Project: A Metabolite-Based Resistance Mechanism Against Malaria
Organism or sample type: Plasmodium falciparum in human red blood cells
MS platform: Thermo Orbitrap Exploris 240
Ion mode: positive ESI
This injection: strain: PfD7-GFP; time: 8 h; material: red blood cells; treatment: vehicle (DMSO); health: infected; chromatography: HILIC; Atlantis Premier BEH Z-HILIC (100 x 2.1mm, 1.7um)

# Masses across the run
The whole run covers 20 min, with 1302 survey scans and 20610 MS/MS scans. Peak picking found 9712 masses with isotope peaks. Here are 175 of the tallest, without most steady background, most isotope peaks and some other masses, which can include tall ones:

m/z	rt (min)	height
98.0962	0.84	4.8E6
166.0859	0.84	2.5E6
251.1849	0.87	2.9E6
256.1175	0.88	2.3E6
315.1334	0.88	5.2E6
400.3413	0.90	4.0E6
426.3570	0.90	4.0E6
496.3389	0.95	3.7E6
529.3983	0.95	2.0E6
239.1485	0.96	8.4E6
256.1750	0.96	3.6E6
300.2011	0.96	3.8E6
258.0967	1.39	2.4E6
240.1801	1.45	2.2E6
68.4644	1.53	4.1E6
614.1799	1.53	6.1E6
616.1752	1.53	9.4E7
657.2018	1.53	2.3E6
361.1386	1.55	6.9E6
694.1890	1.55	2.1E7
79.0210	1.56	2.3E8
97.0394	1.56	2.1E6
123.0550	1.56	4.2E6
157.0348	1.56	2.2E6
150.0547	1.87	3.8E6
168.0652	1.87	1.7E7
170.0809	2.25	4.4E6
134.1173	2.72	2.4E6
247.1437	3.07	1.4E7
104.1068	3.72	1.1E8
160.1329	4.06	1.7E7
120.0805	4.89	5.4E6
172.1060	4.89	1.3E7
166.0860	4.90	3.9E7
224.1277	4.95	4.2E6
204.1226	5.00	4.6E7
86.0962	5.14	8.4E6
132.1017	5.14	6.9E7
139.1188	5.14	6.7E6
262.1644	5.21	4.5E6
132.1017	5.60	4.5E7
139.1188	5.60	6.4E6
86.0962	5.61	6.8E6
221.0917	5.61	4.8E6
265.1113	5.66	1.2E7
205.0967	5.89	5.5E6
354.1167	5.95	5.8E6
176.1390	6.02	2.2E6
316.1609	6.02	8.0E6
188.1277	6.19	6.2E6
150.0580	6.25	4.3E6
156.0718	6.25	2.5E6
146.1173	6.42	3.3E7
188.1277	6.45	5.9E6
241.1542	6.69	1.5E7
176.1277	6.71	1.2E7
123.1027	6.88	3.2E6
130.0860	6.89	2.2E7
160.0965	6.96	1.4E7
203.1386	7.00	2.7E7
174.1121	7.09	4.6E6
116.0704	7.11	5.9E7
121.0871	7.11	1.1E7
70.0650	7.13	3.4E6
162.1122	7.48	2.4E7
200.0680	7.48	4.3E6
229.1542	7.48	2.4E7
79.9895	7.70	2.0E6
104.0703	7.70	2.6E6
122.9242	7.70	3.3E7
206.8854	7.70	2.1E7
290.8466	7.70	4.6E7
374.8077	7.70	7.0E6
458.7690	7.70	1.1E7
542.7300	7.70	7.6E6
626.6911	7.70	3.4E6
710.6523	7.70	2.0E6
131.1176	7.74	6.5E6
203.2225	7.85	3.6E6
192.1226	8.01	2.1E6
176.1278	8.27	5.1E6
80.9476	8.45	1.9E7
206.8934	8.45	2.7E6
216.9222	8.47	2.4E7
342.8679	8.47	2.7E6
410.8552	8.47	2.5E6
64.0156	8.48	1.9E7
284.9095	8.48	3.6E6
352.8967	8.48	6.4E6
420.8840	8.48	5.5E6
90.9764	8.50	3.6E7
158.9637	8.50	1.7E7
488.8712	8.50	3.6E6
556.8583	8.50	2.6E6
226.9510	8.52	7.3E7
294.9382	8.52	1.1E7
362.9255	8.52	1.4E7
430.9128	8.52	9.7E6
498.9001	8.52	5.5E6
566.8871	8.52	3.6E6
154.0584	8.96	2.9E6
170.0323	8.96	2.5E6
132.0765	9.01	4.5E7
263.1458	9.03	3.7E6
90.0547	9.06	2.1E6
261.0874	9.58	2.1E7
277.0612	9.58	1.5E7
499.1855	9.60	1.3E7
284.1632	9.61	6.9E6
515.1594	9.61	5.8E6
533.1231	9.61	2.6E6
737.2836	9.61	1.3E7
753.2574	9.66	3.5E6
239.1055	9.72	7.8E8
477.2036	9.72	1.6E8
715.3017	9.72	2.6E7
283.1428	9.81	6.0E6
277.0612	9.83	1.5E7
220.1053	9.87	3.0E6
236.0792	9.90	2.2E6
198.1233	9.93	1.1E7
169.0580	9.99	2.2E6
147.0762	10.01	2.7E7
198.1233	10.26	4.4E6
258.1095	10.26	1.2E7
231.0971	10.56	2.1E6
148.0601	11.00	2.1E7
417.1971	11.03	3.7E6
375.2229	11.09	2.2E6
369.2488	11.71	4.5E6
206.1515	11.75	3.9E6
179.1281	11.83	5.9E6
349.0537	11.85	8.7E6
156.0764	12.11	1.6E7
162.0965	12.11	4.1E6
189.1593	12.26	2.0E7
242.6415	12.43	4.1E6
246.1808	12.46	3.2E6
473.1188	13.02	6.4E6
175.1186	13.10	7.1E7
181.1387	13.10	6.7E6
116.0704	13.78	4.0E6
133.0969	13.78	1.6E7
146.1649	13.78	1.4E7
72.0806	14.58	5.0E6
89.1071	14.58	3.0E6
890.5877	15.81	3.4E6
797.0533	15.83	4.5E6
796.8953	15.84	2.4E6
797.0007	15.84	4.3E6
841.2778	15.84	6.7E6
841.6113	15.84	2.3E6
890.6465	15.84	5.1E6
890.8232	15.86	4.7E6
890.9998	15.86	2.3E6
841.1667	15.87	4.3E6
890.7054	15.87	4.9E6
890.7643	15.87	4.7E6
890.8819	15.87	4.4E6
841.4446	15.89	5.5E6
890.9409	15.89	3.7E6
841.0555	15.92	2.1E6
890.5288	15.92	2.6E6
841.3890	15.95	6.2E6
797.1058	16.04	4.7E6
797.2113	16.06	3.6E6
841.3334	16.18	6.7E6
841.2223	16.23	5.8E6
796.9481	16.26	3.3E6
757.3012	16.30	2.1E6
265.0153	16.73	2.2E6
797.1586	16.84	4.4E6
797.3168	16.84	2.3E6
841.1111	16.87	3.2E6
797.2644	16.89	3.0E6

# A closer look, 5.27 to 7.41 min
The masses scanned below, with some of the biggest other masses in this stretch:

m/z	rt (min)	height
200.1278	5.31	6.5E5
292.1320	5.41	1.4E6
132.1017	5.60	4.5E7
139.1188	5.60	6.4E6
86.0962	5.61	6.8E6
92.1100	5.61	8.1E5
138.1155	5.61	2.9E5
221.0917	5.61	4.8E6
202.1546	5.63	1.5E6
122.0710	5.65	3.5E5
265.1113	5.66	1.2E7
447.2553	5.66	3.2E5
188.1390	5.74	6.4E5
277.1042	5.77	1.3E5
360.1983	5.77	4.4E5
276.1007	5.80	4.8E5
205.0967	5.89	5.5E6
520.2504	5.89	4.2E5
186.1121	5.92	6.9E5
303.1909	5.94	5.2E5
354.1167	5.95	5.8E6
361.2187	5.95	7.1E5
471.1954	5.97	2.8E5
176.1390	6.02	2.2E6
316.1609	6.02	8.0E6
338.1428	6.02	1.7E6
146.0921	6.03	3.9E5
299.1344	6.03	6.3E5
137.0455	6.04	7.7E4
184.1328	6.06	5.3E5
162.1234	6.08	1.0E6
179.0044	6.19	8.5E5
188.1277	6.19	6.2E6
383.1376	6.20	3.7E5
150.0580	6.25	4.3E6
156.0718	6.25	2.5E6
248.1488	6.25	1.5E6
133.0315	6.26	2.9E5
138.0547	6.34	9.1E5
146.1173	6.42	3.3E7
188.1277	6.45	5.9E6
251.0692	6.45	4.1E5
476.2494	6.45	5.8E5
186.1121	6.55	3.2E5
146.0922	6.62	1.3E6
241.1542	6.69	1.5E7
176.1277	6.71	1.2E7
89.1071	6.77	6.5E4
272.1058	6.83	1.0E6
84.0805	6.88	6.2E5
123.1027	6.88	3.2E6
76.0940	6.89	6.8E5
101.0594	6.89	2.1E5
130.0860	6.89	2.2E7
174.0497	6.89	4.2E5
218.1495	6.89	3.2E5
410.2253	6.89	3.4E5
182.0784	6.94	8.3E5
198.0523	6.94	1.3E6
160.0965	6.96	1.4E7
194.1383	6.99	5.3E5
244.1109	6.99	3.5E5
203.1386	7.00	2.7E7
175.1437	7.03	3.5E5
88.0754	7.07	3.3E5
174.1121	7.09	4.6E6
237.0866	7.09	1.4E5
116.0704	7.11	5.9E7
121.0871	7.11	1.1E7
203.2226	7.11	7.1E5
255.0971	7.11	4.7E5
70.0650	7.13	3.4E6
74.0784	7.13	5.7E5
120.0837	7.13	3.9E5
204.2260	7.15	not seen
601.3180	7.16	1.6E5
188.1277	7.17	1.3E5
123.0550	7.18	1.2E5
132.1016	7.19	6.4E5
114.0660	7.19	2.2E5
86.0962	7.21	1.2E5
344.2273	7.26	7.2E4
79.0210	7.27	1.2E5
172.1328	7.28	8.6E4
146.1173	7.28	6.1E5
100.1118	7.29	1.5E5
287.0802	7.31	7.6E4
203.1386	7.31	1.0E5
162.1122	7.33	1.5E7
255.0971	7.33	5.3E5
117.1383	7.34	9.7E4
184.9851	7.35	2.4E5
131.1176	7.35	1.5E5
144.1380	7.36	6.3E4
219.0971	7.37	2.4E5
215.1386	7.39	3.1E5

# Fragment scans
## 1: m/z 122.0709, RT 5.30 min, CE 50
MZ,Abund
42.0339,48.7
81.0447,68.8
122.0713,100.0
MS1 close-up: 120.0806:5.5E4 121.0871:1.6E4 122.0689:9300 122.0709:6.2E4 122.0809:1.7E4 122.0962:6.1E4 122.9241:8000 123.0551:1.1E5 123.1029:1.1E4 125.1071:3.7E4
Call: The ion is C6H8N3+.
Assigned peaks: 42.0339: C2H4N+; 81.0447: C4H5N2+; 122.0713: C6H8N3+ precursor

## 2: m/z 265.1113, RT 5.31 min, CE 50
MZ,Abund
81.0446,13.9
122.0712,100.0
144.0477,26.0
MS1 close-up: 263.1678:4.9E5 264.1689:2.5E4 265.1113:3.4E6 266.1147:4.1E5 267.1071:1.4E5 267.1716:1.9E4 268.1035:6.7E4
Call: The ion is C12H17N4OS+.
Assigned peaks: 81.0446: C4H5N2+; 122.0712: C6H8N3+; 144.0477: C6H10NOS+

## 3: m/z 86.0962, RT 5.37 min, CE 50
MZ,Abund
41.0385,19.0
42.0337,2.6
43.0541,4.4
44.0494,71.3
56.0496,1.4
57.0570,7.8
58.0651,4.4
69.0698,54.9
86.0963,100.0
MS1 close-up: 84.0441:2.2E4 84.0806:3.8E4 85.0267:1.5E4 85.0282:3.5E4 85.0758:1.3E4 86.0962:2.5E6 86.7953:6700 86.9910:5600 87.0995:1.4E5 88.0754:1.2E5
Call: The ion is C5H12N+. May be an in-source fragment.
Assigned peaks: 41.0385: C3H5+; 43.0541: C3H7+; 44.0494: C2H6N+; 58.0651: C3H8N+; 69.0698: C5H9+; 86.0963: C5H12N+ precursor

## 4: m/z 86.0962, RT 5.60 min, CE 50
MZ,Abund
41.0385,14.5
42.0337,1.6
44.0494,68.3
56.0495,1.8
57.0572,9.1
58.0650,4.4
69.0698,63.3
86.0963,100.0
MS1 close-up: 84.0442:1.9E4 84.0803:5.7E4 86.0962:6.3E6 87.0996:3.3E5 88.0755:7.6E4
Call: The ion is C5H12N+. May be an in-source fragment.
Assigned peaks: 41.0385: C3H5+; 44.0494: C2H6N+; 58.0650: C3H8N+; 69.0698: C5H9+; 86.0963: C5H12N+ precursor

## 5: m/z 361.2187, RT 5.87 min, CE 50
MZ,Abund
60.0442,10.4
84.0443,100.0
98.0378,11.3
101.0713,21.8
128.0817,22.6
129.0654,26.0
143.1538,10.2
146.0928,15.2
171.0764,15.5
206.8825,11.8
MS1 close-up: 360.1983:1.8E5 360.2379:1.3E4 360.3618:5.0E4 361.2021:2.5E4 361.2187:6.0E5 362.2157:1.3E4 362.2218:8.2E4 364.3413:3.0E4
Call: Ion C14H29N6O5+; neutral C14H28N6O5, RDBE 4; structure open.
Assigned peaks: 60.0442: C2H6NO+; 84.0443: C4H6NO+; 101.0713: C4H9N2O+; 128.0817: C5H10N3O+; 129.0654: C5H9N2O2+; 143.1538: C8H19N2+; 146.0928: C5H12N3O2+; 171.0764: C7H11N2O3+

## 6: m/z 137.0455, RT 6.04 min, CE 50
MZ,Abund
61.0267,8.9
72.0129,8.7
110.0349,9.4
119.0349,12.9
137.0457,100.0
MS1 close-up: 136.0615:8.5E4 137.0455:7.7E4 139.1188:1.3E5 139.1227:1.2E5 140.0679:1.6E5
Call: Likely formula C5H4N4O ([M+H]+, ion C5H5N4O+).
Chance of each structure for C5H4N4O [M+H]+: Allopurinol, Oc1ncnc2n[nH]cc12 (0.48); Hypoxanthine, Oc1ncnc2nc[nH]c12 (0.25); 9-hydroxypurine, On1cnc2cncnc21 (0.05); none of these (0.22)
Assigned peaks: 110.0349: C4H4N3O+; 119.0349: C5H3N4+; 137.0457: C5H5N4O+ precursor

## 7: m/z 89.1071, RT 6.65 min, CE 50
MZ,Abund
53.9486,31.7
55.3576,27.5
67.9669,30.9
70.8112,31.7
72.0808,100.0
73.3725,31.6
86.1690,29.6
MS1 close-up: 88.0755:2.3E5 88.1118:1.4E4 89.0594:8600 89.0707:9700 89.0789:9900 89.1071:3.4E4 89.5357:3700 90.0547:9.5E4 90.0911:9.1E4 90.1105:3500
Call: Likely formula C4H12N2 ([M+H]+, ion C4H13N2+). Much of the strong signal is not assigned to this ion.

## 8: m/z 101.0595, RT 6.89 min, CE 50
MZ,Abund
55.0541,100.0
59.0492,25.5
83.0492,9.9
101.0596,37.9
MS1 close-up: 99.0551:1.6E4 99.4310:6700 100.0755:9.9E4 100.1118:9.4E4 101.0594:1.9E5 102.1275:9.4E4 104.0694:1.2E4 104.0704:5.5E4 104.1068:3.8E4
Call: Likely formula C5H8O2 ([M+H]+, ion C5H9O2+).
Chance of each structure for C5H8O2 [M+H]+: 5-valerolactone, O=C1CCCCO1 (0.47); pent-2-enoic acid, CCC=CC(=O)O (0.09); 4-ethyloxetan-2-one, CCC1CC(=O)O1 (0.05); none of these (0.39)
Assigned peaks: 55.0541: C4H7+; 59.0492: C3H7O+; 83.0492: C5H7O+; 101.0596: C5H9O2+ precursor

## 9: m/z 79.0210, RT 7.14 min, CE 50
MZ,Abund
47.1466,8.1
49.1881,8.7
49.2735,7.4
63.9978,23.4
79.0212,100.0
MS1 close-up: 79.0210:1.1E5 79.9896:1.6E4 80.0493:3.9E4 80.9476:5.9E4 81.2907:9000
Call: The ion is C2H7OS+. A better scan would help confirm this.

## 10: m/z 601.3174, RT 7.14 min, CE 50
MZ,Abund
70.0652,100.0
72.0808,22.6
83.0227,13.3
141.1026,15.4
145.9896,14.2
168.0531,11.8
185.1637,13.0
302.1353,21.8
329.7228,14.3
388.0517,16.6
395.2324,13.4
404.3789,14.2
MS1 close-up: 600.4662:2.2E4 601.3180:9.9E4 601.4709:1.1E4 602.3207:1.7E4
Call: Likely formula C26H44N6O10 ([M+H]+, ion C26H45N6O10+). A better scan would help confirm this.
Assigned peaks: 70.0652: C4H8N+; 72.0808: C4H10N+; 141.1026: C7H13N2O+; 168.0531: C7H8N2O3+•; 302.1353: C14H22O7+•; 395.2324: C24H31N2O3+

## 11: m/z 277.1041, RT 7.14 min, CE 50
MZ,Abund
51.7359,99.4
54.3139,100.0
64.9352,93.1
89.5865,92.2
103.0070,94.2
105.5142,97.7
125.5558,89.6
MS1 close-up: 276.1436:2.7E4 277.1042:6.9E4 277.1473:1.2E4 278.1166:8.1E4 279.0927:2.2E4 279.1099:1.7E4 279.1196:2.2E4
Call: Ion formula probably C10H22KO6+. Another ion of the same compound would help confirm this. Much of the strong signal is not assigned to this ion.

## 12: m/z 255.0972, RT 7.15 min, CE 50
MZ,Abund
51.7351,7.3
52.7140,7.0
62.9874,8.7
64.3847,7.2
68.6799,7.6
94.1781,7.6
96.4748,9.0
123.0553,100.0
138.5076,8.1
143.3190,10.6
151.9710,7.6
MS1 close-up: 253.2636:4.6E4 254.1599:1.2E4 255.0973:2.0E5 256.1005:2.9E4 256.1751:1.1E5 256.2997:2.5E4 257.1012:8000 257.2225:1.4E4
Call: Ion formula probably C11H15N2O5+.
Assigned peaks: 123.0553: C6H7N2O+

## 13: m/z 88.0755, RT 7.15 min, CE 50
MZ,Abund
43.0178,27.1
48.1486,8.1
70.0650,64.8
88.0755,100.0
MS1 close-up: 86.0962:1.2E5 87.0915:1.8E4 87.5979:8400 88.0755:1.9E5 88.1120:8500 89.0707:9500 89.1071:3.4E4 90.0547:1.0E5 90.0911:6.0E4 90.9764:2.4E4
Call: The ion is C4H10NO+. May be an in-source fragment.
Assigned peaks: 43.0178: C2H3O+; 70.0650: C4H8N+; 88.0755: C4H10NO+ precursor

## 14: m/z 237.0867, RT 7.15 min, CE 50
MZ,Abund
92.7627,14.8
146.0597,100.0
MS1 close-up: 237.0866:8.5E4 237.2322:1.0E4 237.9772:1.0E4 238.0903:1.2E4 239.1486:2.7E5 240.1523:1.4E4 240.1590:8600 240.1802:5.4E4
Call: The ion is C11H13N2O4+. A better scan would help confirm this.
Chance of each structure for C11H12N2O4 [M+H]+: 3-(3-hydroxy-2-oxo-2,3-dihydro-1H-indol-3-yl)-alanine, NC(CC1(O)C(=O)Nc2ccccc21)C(=O)O (0.31); O=C(O)C(Cc1c[nH]c2ccc(O)cc12)NO (0.05); Formylkynurenine, NC(CC(=O)c1ccccc1NC=O)C(=O)O (0.04); none of these (0.60)
Assigned peaks: 146.0597: C9H8NO+

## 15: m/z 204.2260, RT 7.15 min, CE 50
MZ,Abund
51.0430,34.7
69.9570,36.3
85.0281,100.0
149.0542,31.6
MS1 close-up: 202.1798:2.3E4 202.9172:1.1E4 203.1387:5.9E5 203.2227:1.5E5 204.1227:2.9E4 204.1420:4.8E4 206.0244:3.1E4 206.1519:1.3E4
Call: Ion formula probably C10H27N4+. The selected precursor is its M+1 isotope peak.

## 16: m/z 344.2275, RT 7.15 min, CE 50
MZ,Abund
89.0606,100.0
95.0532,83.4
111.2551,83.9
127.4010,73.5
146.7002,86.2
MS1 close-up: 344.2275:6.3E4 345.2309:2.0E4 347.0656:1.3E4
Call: Ion formula probably C14H34NO8+. A better scan would help confirm this. Much of the strong signal is not assigned to this ion.

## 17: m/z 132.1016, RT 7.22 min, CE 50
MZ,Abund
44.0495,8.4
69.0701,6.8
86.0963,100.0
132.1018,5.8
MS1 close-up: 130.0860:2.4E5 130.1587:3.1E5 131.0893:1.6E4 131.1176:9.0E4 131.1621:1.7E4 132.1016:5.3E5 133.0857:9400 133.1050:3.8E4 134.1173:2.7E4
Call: Formula C6H13NO2, ion [M+H]+. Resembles Leucine (CC(C)CC(N)C(=O)O) but not peak for peak; possibly an isomer. Alternative with the same formula: Norleucine (CCCCC(N)C(=O)O).
Assigned peaks: 44.0495: C2H6N+; 69.0701: C5H9+; 86.0963: C5H12N+; 132.1018: C6H14NO2+ precursor

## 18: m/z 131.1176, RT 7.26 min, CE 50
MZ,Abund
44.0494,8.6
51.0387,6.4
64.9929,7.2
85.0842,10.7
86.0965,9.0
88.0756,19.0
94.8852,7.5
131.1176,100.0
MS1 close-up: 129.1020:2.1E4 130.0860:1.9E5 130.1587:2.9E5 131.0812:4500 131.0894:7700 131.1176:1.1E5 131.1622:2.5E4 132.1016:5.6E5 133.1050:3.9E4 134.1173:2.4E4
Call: Likely formula C6H14N2O ([M+H]+, ion C6H15N2O+).
Assigned peaks: 44.0494: C2H6N+; 86.0965: C5H12N+; 88.0756: C4H10NO+; 131.1176: C6H15N2O+ precursor

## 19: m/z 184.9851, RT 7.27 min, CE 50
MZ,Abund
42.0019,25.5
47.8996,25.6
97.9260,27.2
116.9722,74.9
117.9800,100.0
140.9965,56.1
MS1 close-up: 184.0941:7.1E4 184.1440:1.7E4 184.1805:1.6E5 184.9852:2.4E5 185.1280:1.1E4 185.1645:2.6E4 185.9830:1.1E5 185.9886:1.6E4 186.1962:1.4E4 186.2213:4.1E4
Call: Reads as inorganic or metal-containing ion.

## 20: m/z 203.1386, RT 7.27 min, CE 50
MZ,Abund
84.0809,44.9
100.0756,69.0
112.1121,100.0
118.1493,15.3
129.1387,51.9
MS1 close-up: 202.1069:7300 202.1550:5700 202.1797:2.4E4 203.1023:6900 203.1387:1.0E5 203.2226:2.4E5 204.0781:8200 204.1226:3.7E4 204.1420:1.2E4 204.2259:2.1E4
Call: [M+H]+ of C9H18N2O3; best candidate, uncertain: N-Acetylisoputreanine, CC(=O)NCCCNCCCC(=O)O. Class: Carboxylic acids and derivatives. The spectrum may be mixed.
Chance of each structure for C9H18N2O3 [M+H]+: N-Acetylisoputreanine, CC(=O)NCCCNCCCC(=O)O (0.55); none of these (0.45)
Assigned peaks: 84.0809: C5H10N+; 100.0756: C5H10NO+; 112.1121: C7H14N+; 129.1387: C7H17N2+

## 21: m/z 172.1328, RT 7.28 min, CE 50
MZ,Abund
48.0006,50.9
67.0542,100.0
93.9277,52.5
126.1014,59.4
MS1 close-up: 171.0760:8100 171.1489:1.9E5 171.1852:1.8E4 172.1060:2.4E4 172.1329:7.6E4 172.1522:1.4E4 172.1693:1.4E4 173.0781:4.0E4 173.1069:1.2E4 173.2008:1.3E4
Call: The ion is C9H18NO2+.

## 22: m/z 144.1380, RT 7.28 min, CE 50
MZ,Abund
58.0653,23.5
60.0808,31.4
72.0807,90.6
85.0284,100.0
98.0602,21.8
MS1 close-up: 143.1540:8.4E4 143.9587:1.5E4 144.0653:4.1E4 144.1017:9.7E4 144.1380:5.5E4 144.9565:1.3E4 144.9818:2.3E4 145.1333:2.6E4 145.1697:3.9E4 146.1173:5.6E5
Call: The ion is C8H18NO+. The spectrum may be mixed.
Chance of each structure for C8H18NO [M]+: CC(=O)C(C)C[N+](C)(C)C (in silico) (0.12); N,N,N-trimethyl-N-(4-oxopentyl)ammonium, CC(=O)CCC[N+](C)(C)C (0.11); Butyro-betaine, CCCC(=O)C[N+](C)(C)C (0.08); trimethyl(pentanoyl)azanium, CCCCC(=O)[N+](C)(C)C (0.05); none of these (0.64)
Assigned peaks: 58.0653: C3H8N+; 60.0808: C3H10N+; 72.0807: C4H10N+

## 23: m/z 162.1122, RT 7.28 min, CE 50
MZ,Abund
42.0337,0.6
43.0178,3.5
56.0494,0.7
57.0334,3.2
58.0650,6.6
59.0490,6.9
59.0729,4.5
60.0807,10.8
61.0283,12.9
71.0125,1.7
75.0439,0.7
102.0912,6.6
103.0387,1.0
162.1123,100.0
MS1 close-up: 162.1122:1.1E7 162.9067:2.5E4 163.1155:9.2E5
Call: [M]+ of C7H16NO3; best candidate, uncertain: (2-hydroxy-3-methoxy-3-oxopropyl)-trimethylazanium, COC(=O)C(O)C[N+](C)(C)C.
Chance of each structure: (2-hydroxy-3-methoxy-3-oxopropyl)-trimethylazanium, COC(=O)C(O)C[N+](C)(C)C as [M]+ (0.56); (2-carboxy-2-methoxyethyl)-trimethylazanium, COC(C[N+](C)(C)C)C(=O)[O-] as [M]+ (0.19); Carnitine, C[N+](C)(C)CC(O)CC(=O)O as [M]+ (0.05); none of these (0.20)
Assigned peaks: 42.0337: C2H4N+; 43.0178: C2H3O+; 56.0494: C3H6N+; 57.0334: C3H5O+; 58.0650: C3H8N+; 59.0490: C3H7O+; 60.0807: C3H10N+; 61.0283: C2H5O2+; 71.0125: C3H3O2+; 75.0439: C3H7O2+; 102.0912: C5H12NO+; 103.0387: C4H7O3+; 162.1123: C7H16NO3+ precursor

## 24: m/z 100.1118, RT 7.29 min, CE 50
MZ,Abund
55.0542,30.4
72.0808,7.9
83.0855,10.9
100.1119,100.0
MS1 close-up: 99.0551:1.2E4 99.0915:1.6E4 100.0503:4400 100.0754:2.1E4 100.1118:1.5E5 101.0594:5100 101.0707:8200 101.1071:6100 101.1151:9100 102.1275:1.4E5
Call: Likely formula C6H13N ([M+H]+, ion C6H14N+).
Chance of each structure for C6H13N [M+H]+: Cyclohexylamine, NC1CCCCC1 (0.12); 2,2,3,3-tetramethylaziridine, CC1(C)NC1(C)C (0.04); none of these (0.84)
Assigned peaks: 55.0542: C4H7+; 72.0808: C4H10N+; 83.0855: C6H11+; 100.1119: C6H14N+ precursor

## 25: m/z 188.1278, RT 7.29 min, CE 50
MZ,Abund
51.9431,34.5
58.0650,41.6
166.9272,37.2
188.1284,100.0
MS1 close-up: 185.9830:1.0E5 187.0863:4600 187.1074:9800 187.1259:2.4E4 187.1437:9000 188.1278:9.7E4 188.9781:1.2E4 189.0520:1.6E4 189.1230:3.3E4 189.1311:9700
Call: The ion is C9H18NO3+.

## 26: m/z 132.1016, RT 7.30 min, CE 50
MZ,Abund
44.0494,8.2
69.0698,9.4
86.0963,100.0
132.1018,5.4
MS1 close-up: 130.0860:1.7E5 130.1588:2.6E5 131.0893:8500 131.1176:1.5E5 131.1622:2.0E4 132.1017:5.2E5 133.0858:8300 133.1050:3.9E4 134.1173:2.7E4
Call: [M+H]+ of C6H13NO2; probably Leucine, CC(C)CC(N)C(=O)O or a near isomer. Class: Carboxylic acids and derivatives.
Assigned peaks: 44.0494: C2H6N+; 69.0698: C5H9+; 86.0963: C5H12N+; 132.1018: C6H14NO2+ precursor

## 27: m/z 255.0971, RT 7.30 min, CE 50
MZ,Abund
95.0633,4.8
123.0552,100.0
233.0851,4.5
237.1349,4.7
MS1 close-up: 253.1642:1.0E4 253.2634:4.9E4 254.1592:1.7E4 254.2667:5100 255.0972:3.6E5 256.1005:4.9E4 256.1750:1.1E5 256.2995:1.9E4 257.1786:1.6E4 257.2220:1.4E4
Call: The ion is C11H15N2O5+.
Assigned peaks: 123.0552: C6H7N2O+

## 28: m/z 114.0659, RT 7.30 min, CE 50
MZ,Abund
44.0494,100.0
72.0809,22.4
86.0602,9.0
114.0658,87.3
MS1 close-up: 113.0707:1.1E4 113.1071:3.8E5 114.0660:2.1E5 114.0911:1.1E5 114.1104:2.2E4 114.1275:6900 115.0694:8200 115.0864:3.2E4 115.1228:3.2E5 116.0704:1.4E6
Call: Likely Creatinine, CN1CC(=O)NC1=N (C4H7N3O, [M+H]+). Class: Carboxylic acids and derivatives.
Chance of each structure for C4H7N3O [M+H]+: Creatinine, CN1CC(=O)NC1=N (0.87); none of these (0.13)
Assigned peaks: 44.0494: C2H6N+; 114.0658: C4H8N3O+ precursor

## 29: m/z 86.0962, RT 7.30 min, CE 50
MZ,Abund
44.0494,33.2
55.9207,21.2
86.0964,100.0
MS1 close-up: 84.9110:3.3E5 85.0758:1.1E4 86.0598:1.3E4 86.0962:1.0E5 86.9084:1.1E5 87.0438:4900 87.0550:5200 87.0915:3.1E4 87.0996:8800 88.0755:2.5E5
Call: The ion is C5H12N+. A better scan would help confirm this.
Assigned peaks: 44.0494: C2H6N+; 86.0964: C5H12N+ precursor

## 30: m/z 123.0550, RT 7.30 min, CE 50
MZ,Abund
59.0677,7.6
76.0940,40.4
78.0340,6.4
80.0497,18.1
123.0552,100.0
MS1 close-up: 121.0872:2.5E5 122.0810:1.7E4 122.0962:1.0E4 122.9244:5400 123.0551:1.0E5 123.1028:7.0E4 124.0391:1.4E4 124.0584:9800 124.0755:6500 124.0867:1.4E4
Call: Ion formula probably C6H7N2O+. May be an in-source fragment.

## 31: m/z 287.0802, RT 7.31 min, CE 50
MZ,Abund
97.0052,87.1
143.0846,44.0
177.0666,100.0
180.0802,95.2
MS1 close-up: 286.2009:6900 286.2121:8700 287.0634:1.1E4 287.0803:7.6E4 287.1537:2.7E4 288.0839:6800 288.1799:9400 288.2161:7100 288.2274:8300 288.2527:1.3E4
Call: [M+H]+ of C9H20O6P2; best candidate, uncertain: CCC1(COP(C)(=O)OC)COP(C)(=O)OC1. A better scan would help confirm this.
Chance of each structure for C9H20O6P2 [M+H]+: CCC1(COP(C)(=O)OC)COP(C)(=O)OC1 (0.66); none of these (0.34)
Assigned peaks: 97.0052: CH6O3P+; 177.0666: C7H14O3P+

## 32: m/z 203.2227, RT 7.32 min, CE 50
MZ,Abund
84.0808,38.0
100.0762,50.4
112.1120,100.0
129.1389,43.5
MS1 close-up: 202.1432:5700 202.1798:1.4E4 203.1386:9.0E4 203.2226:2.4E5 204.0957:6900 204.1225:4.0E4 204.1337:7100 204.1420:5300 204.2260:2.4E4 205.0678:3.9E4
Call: The ion is C10H27N4+. A better scan would help confirm this. Much of the strong signal is not assigned to this ion.

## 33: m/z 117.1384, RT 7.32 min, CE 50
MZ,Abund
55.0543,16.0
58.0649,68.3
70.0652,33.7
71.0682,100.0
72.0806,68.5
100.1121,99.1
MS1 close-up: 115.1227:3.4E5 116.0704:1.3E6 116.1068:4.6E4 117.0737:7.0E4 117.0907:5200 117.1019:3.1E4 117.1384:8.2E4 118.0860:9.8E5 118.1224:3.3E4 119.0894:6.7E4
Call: Likely formula C6H16N2 ([M+H]+, ion C6H17N2+). Class: Organonitrogen compounds. The spectrum may be mixed.
Chance of each structure for C6H16N2 [M+H]+: N',N',2-trimethylpropane-1,3-diamine, CC(CN)CN(C)C (0.12); N',N'-dimethylbutane-1,4-diamine, CN(C)CCCCN (0.09); none of these (0.79)
Assigned peaks: 55.0543: C4H7+; 58.0649: C3H8N+; 72.0806: C4H10N+; 100.1121: C6H14N+

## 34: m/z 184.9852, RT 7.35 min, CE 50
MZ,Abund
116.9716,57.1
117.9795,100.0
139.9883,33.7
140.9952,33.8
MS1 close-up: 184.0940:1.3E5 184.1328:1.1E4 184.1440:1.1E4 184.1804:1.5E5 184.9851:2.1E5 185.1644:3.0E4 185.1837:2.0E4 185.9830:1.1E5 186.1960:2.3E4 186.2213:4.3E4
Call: Reads as inorganic or metal-containing ion.

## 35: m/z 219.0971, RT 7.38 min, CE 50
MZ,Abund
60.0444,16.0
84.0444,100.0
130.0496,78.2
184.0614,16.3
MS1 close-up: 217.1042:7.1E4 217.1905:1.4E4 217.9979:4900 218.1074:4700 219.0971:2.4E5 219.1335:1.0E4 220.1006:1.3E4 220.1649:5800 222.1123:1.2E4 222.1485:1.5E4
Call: The ion is C8H15N2O5+.
Chance of each structure for C8H14N2O5 [M+H]+: Alanine glutamate, CC(N)C(=O)NC(CCC(=O)O)C(=O)O (0.15); CC(NC(=O)CCC(N)C(=O)O)C(=O)O (0.06); none of these (0.79)
Assigned peaks: 60.0444: C2H6NO+; 84.0444: C4H6NO+; 130.0496: C5H8NO3+

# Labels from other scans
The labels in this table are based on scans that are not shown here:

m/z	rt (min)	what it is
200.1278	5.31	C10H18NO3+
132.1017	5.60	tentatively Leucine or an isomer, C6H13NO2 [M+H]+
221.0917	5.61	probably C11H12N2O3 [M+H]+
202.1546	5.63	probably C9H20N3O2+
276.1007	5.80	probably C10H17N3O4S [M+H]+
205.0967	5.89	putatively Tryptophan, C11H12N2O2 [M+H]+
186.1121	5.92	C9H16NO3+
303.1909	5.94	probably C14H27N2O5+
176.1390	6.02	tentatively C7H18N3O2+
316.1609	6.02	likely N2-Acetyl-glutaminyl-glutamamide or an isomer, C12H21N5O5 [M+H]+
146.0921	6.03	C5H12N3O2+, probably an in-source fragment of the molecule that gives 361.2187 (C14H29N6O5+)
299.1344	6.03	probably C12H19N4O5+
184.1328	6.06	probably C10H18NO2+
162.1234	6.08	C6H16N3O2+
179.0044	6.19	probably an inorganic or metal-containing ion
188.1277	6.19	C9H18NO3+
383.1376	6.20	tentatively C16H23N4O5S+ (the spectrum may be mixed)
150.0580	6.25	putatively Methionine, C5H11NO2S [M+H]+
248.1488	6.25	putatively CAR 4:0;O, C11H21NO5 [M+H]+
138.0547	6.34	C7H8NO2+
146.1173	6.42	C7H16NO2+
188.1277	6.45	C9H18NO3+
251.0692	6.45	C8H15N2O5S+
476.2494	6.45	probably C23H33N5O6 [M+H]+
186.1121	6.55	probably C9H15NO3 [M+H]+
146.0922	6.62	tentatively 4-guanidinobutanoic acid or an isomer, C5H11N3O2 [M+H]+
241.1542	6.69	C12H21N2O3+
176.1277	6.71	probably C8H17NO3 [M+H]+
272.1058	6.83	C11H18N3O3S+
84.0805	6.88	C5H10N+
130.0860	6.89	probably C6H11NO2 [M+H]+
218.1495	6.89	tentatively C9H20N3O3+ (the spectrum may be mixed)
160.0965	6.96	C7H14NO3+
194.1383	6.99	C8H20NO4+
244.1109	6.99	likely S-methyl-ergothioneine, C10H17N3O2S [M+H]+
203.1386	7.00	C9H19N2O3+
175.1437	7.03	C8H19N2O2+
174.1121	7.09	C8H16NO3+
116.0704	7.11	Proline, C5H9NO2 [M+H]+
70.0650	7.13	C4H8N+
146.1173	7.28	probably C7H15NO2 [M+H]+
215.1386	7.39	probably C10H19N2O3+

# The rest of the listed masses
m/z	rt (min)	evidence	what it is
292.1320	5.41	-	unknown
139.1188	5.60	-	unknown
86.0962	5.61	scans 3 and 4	C5H12N+
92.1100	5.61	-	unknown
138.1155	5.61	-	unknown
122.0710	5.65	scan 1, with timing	C6H8N3+, probably an in-source fragment of the molecule that gives 265.1113 (C12H17N4OS+)
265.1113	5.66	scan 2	C12H17N4OS+
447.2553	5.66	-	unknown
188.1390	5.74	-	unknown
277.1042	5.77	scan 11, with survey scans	probably an isotope peak of 276.1007, and not the ion that its scan alone suggests
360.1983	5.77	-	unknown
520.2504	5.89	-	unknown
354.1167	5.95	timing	probably [M+K]+ of the molecule that gives 316.1609 (likely N2-Acetyl-glutaminyl-glutamamide or an isomer)
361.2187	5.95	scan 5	C14H29N6O5+
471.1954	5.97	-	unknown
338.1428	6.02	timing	probably [M+Na]+ of the molecule that gives 316.1609 (likely N2-Acetyl-glutaminyl-glutamamide or an isomer)
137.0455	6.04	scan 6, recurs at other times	probably C5H4N4O [M+H]+ (perhaps background, or a peak's tail)
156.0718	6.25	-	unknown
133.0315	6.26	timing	probably [M+H-NH3]+ of the molecule that gives 150.0580 (putatively Methionine)
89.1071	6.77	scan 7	probably C4H12N2 [M+H]+ (the spectrum may be mixed)
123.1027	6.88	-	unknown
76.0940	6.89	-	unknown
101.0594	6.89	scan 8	probably C5H8O2 [M+H]+
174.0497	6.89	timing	probably [M+2Na-H]+ of the molecule that gives 130.0860 (C6H11NO2)
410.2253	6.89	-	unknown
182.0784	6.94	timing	probably [M+Na]+ of the molecule that gives 160.0965 (C7H13NO3)
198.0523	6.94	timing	probably [M+K]+ of the molecule that gives 160.0965 (C7H13NO3)
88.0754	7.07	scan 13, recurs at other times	C4H10NO+ (perhaps background, or a peak's tail)
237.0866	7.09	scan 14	probably C11H13N2O4+
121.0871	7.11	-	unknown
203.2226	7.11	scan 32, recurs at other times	probably C10H27N4+ (the spectrum may be mixed) (perhaps background, or a peak's tail)
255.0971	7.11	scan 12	tentatively C11H15N2O5+
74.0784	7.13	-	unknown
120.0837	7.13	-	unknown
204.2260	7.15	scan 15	perhaps an isotope peak of C10H27N4+ (not in the survey scan, so doubtful)
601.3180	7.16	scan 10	probably C26H44N6O10 [M+H]+
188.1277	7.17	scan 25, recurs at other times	probably C9H18NO3+ (perhaps background, or a peak's tail)
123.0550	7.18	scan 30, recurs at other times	tentatively C6H7N2O+ (perhaps background, or a peak's tail)
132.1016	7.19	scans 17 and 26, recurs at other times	likely Leucine or an isomer, C6H13NO2 [M+H]+ (perhaps background, or a peak's tail)
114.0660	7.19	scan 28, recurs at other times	likely Creatinine, C4H7N3O [M+H]+ (perhaps background, or a peak's tail)
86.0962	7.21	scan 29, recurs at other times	probably C5H12N+ (perhaps background, or a peak's tail)
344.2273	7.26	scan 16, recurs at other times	tentatively C14H34NO8+ (the spectrum may be mixed) (perhaps background, or a peak's tail)
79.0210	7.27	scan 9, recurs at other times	probably C2H7OS+ (perhaps background, or a peak's tail)
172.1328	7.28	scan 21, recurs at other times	probably C9H18NO2+ (perhaps background, or a peak's tail)
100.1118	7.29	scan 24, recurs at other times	probably C6H13N [M+H]+ (perhaps background, or a peak's tail)
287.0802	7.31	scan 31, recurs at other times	tentatively CCC1(COP(C)(=O)OC)COP(C)(=O)OC1, C9H20O6P2 [M+H]+, usually a lab contaminant (perhaps background, or a peak's tail)
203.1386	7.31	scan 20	tentatively N-Acetylisoputreanine, C9H18N2O3 [M+H]+ (the spectrum may be mixed)
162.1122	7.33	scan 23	tentatively (2-hydroxy-3-methoxy-3-oxopropyl)-trimethylazanium, C7H16NO3 [M]+
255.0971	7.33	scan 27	C11H15N2O5+
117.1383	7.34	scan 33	probably C6H16N2 [M+H]+ (the spectrum may be mixed)
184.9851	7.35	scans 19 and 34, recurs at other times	probably an inorganic or metal-containing ion (perhaps background, or a peak's tail)
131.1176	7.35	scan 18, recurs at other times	probably C6H14N2O [M+H]+ (perhaps background, or a peak's tail)
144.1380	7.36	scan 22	C8H18NO+ (the spectrum may be mixed)
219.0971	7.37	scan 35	C8H15N2O5+

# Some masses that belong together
- At 6.02 min, 3 masses probably come from one molecule, likely N2-Acetyl-glutaminyl-glutamamide or an isomer (C12H21N5O5): 316.1609 [M+H]+, 338.1428 [M+Na]+ and 354.1167 [M+K]+.
- At 6.25 min, 2 masses probably come from one molecule, putatively Methionine (C5H11NO2S): 150.0580 [M+H]+ and 133.0315 [M+H-NH3]+.
- At 6.89 min, 2 masses probably come from one molecule, C6H11NO2: 130.0860 [M+H]+ and 174.0497 [M+2Na-H]+.
- At 6.96 min, 3 masses probably come from one molecule, C7H13NO3: 160.0965 [M+H]+, 182.0784 [M+Na]+ and 198.0523 [M+K]+.